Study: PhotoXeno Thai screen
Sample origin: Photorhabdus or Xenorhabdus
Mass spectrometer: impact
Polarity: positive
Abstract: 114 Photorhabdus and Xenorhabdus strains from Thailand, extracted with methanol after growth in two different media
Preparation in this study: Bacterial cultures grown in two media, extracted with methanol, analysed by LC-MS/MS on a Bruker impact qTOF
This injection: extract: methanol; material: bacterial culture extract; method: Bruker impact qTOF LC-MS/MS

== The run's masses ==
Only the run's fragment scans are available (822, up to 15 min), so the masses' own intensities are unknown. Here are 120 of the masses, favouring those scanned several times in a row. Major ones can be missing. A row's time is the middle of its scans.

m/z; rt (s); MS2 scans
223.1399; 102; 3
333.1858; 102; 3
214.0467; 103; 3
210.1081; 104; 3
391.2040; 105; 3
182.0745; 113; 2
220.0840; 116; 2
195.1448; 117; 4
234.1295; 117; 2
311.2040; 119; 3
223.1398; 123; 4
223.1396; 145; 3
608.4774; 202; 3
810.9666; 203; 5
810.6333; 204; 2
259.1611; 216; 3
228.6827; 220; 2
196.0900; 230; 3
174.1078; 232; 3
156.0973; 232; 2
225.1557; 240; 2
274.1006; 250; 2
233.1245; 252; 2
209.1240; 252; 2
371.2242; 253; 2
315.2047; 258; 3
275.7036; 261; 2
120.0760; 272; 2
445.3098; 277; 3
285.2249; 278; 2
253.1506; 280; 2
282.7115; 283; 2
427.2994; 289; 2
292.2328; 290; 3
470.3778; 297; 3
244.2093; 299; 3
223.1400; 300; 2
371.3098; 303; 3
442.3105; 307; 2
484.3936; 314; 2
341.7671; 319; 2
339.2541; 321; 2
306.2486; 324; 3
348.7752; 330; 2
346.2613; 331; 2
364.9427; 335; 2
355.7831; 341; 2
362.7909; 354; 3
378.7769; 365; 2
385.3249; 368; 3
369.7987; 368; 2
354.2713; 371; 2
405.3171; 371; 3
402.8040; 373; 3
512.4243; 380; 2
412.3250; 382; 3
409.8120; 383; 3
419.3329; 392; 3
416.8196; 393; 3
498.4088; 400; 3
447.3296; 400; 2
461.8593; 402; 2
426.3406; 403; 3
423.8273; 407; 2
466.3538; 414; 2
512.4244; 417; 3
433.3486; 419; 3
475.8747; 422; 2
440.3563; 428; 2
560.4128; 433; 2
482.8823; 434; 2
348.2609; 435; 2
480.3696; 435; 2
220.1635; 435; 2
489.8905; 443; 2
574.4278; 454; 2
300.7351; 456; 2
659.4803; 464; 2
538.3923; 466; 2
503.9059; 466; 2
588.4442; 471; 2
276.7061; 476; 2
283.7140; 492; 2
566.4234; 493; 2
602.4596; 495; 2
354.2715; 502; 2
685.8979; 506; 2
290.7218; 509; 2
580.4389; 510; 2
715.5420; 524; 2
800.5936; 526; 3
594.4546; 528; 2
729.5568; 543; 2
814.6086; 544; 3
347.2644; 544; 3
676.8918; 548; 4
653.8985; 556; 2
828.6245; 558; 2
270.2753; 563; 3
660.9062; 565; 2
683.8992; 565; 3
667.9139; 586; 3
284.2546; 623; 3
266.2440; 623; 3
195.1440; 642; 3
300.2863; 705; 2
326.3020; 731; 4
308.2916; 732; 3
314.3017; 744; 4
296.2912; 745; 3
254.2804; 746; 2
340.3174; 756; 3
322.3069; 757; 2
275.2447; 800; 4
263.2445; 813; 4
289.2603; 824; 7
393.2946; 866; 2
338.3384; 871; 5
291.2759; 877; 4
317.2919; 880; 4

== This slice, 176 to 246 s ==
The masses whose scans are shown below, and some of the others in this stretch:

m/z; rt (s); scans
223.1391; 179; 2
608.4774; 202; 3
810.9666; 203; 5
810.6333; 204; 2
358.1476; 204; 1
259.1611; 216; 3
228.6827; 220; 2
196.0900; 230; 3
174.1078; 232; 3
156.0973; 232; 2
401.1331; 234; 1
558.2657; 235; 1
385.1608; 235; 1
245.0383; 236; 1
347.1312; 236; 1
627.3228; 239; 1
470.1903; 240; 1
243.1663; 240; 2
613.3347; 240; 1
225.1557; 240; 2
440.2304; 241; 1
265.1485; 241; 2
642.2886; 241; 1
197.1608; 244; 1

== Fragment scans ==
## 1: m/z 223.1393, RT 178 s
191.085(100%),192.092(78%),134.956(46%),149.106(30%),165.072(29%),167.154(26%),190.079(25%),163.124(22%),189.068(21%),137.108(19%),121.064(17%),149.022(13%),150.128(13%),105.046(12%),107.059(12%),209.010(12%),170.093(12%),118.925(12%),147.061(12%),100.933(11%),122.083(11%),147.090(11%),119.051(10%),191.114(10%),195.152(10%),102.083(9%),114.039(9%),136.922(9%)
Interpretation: Fragments with one fitting formula: 167.154 C10H19N2+, 150.128 C10H16N+.

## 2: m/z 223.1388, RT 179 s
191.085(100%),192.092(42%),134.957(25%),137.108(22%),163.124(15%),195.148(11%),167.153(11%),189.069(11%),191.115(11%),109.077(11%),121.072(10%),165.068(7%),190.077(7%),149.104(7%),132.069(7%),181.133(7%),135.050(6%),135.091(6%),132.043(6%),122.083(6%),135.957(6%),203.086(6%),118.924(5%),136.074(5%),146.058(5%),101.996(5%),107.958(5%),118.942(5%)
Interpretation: Not annotated.

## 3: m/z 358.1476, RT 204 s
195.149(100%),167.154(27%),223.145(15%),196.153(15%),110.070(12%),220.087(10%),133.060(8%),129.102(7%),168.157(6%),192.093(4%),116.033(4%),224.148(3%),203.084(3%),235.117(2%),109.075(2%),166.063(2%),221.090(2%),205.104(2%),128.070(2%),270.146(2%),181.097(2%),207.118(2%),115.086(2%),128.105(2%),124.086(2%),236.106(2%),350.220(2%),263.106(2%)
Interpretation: Fragments with one fitting formula: 167.154 C10H19N2+. Ranked ion formulas (unconfirmed): C17H20N5O4+ 0.11.

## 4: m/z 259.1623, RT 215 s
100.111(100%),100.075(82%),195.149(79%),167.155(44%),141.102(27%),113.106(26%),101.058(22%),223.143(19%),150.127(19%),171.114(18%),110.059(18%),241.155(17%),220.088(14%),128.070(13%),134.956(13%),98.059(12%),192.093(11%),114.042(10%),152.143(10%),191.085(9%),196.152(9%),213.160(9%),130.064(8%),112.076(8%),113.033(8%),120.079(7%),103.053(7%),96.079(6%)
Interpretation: Likely formula C12H22N2O4 ([M+H]+, ion C12H23N2O4+). (p = 0.85).
Peak assignments:
241.155: C12H21N2O3+ (H2O lost)
223.143: C12H19N2O2+ (2 H2O lost)
213.160: C11H21N2O2+ (CH2O2 lost)
195.149: C11H19N2O+ (CH2O2 + H2O lost)
171.114: C8H15N2O2+ (C4H8O2 lost)
167.155: C10H19N2+ (C2H4O4 lost)
152.143: C10H18N+
150.127: C10H16N+
141.102: C7H13N2O+
130.064: C9H8N+
128.070: C6H10NO2+
120.079: C8H10N+
113.106: C6H13N2+
113.033: C4H5N2O2+
112.076: C6H10NO+
110.059: C6H8NO+
103.053: C8H7+
101.058: C5H9O2+
100.111: C6H14N+
100.075: C5H10NO+
98.059: C5H8NO+
96.079: C6H10N+

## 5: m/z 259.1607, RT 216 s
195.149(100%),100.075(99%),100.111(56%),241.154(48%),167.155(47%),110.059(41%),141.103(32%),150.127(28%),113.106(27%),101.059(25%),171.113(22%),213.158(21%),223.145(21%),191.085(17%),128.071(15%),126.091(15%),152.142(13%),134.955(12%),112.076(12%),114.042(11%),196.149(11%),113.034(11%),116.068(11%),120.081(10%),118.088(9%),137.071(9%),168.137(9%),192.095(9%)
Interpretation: Likely formula C12H22N2O4 ([M+H]+, ion C12H23N2O4+). (p = 0.85). Class: Carboxylic acids and derivatives.
Peak assignments:
241.154: C12H21N2O3+ (H2O lost)
223.145: C12H19N2O2+ (2 H2O lost)
213.158: C11H21N2O2+ (CH2O2 lost)
195.149: C11H19N2O+ (CH2O2 + H2O lost)
171.113: C8H15N2O2+ (C4H8O2 lost)
168.137: C10H18NO+ (C2H5NO3 lost)
167.155: C10H19N2+ (C2H4O4 lost)
152.142: C10H18N+
150.127: C10H16N+
141.103: C7H13N2O+
137.071: C7H9N2O+
128.071: C6H10NO2+
126.091: C7H12NO+
120.081: C8H10N+
116.068: C5H10NO2+
113.106: C6H13N2+
113.034: C4H5N2O2+
112.076: C6H10NO+
110.059: C6H8NO+
101.059: C5H9O2+
100.111: C6H14N+
100.075: C5H10NO+

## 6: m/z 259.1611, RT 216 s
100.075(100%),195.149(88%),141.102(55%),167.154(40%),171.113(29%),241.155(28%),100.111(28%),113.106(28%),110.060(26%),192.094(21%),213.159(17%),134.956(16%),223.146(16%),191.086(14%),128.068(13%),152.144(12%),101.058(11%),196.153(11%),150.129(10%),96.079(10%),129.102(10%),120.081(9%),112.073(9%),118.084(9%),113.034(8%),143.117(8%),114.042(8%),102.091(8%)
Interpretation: Likely formula C12H22N2O4 ([M+H]+, ion C12H23N2O4+). (p = 0.86). Class: Carboxylic acids and derivatives.
Peak assignments:
241.155: C12H21N2O3+ (H2O lost)
213.159: C11H21N2O2+ (CH2O2 lost)
195.149: C11H19N2O+ (CH2O2 + H2O lost)
171.113: C8H15N2O2+ (C4H8O2 lost)
167.154: C10H19N2+ (C2H4O4 lost)
152.144: C10H18N+
150.129: C10H16N+
143.117: C7H15N2O+
141.102: C7H13N2O+
129.102: C6H13N2O+
128.068: C6H10NO2+
120.081: C8H10N+
118.084: C5H12NO2+
113.106: C6H13N2+
113.034: C4H5N2O2+
112.073: C6H10NO+
110.060: C6H8NO+
102.091: C5H12NO+
101.058: C5H9O2+
100.111: C6H14N+
100.075: C5H10NO+
96.079: C6H10N+

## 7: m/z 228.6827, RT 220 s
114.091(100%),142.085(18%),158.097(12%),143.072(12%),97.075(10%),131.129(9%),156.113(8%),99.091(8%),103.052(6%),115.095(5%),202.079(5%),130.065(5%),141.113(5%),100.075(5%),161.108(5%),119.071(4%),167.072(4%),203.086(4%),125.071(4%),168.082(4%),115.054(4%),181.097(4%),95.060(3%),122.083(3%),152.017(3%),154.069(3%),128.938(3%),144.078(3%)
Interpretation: No confident match or formula.

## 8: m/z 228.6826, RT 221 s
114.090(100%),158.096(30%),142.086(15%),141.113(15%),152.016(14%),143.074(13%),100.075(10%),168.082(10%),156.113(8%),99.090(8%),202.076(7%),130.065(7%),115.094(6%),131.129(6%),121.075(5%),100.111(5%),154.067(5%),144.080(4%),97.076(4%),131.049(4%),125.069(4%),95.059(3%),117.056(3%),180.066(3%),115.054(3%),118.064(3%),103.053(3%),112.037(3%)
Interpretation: Not annotated.

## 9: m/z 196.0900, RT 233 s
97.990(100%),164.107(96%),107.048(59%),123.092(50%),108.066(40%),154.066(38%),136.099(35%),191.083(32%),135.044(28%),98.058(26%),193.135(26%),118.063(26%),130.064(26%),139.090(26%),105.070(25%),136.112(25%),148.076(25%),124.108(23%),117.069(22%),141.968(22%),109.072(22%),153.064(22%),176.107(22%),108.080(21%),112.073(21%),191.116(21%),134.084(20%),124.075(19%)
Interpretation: Fragments with one fitting formula: 136.112 C9H14N+, 123.092 C7H11N2+.

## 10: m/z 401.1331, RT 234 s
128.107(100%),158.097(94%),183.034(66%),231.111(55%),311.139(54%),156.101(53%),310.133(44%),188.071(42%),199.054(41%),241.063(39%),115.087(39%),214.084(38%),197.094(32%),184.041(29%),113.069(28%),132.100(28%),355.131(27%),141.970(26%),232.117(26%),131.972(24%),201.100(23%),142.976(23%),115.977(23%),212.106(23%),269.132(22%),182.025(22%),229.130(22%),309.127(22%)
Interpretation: Losses from the precursor: CH2O2 to 355.131. Fragments with one fitting formula: 115.087 C5H11N2O+. Ranked ion formulas (unconfirmed): C17H25N2O7S+ 0.18.

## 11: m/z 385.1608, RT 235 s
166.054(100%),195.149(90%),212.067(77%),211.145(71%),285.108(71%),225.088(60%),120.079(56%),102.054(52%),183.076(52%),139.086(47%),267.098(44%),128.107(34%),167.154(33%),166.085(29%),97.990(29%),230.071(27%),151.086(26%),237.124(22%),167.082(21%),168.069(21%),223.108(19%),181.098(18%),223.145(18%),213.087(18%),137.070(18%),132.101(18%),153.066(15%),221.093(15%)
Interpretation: Losses from the precursor: C6H10O5 to 223.108. Fragments with one fitting formula: 102.054 C4H8NO2+.

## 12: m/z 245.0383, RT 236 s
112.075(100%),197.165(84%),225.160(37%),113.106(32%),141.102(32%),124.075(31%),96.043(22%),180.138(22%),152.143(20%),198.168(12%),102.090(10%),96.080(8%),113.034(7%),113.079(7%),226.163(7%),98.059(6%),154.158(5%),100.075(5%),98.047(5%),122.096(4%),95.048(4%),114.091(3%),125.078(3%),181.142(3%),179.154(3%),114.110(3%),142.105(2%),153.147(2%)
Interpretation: Unassigned.

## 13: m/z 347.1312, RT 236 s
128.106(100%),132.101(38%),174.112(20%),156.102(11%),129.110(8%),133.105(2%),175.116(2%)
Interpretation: Ion formula probably C16H19N4O5+. A better scan would help confirm this. (p = 0.73).
Chance of each structure for C16H18N4O5 [M+H]+:
CC1OC(c2cccc(O)c2O)=NC1C(=O)N(O)CCc1c[nH]cn1: 0.19
OPV, CC1ON(CCc2cnc[nH]2)C(=O)C1NC(=O)c1cccc(O)c1O: 0.14
not listed: 0.67
Peak assignments:
156.102: C8H14NO2+
132.101: C6H14NO2+
128.106: C7H14NO+

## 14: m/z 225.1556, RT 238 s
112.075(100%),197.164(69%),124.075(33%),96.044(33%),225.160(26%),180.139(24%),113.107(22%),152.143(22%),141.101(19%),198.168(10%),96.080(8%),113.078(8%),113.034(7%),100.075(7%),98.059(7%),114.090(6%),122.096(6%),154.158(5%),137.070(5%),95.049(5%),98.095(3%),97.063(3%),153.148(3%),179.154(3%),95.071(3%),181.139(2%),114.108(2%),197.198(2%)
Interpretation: Fragments with one fitting formula: 113.107 C6H13N2+. Ranked ion formulas (unconfirmed): C12H21N2O2+ 0.09.

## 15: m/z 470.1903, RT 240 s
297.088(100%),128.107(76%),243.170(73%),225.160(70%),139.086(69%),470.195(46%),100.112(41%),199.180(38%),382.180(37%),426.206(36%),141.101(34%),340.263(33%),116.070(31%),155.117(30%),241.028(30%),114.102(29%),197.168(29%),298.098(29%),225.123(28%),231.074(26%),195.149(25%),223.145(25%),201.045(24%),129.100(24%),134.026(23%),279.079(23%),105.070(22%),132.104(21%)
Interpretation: Fragments with one fitting formula: 116.070 C5H10NO2+, 100.112 C6H14N+.

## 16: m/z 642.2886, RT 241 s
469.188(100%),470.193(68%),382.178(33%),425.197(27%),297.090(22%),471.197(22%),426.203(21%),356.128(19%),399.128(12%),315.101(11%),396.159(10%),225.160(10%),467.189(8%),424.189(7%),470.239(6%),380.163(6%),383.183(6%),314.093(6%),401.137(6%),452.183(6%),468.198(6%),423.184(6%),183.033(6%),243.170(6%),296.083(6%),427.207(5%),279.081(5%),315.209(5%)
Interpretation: Ranked ion formulas (unconfirmed): C34H44NO11+ 0.12.

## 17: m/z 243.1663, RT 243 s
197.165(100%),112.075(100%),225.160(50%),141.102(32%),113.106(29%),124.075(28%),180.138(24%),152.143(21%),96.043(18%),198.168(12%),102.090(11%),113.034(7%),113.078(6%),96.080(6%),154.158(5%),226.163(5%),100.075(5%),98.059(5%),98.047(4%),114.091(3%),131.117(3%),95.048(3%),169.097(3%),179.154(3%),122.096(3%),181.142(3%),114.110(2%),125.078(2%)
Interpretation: Likely formula C12H22N2O3 ([M+H]+, ion C12H23N2O3+). (p = 0.83).
Peak assignments:
225.160: C12H21N2O2+ (H2O lost)
197.165: C11H21N2O+ (CH2O2 lost)
180.138: C11H18NO+ (CH5NO2 lost)
154.158: C10H20N+ (C2H3NO3 lost)
152.143: C10H18N+ (C2H5NO3 lost)
141.102: C7H13N2O+
124.075: C7H10NO+
113.106: C6H13N2+
113.034: C4H5N2O2+
112.075: C6H10NO+
102.090: C5H12NO+
100.075: C5H10NO+
98.059: C5H8NO+
96.080: C6H10N+
96.043: C5H6NO+

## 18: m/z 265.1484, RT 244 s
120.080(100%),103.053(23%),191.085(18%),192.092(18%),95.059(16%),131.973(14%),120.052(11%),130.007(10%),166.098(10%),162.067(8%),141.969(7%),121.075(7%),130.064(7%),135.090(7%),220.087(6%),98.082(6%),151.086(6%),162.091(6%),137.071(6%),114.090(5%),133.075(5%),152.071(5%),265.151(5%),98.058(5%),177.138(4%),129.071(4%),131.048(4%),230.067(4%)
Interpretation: Elutes with scan 17, and together they fit one molecule, C12H22N2O3, as [M+H]+ there and [M+Na]+ here. That would make the ion C12H22N2NaO3+.
Peak assignments:
265.151: C12H22N2NaO3+ (precursor)
177.138: C11H17N2+
162.091: C10H12NO+
152.071: C8H10NO2+
151.086: C8H11N2O+
137.071: C7H9N2O+
133.075: C8H9N2+
130.064: C9H8N+
121.075: C7H9N2+
120.080: C8H10N+
114.090: C6H12NO+

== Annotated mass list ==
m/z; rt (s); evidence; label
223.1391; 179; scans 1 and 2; unassigned
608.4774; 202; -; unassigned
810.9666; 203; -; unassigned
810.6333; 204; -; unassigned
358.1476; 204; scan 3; unassigned
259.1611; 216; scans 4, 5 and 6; probably C12H22N2O4 [M+H]+
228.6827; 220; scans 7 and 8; unassigned
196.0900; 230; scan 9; unassigned
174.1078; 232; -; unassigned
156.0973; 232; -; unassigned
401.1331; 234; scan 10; unassigned
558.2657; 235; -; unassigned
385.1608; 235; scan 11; unassigned
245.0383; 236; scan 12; unassigned
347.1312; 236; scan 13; tentatively C16H19N4O5+
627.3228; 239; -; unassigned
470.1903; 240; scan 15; unassigned
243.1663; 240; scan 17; probably C12H22N2O3 [M+H]+
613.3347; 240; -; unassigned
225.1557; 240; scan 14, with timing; probably [M+H-H2O]+ of the molecule that gives 243.1663 (C12H22N2O3)
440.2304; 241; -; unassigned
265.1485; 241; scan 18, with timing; probably [M+Na]+ of the molecule that gives 243.1663 (C12H22N2O3)
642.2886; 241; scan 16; unassigned
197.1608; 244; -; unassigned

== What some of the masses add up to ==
- At 240 s, 3 masses probably come from one molecule, C12H22N2O3: 243.1663 [M+H]+, 265.1485 [M+Na]+ and 225.1557 [M+H-H2O]+.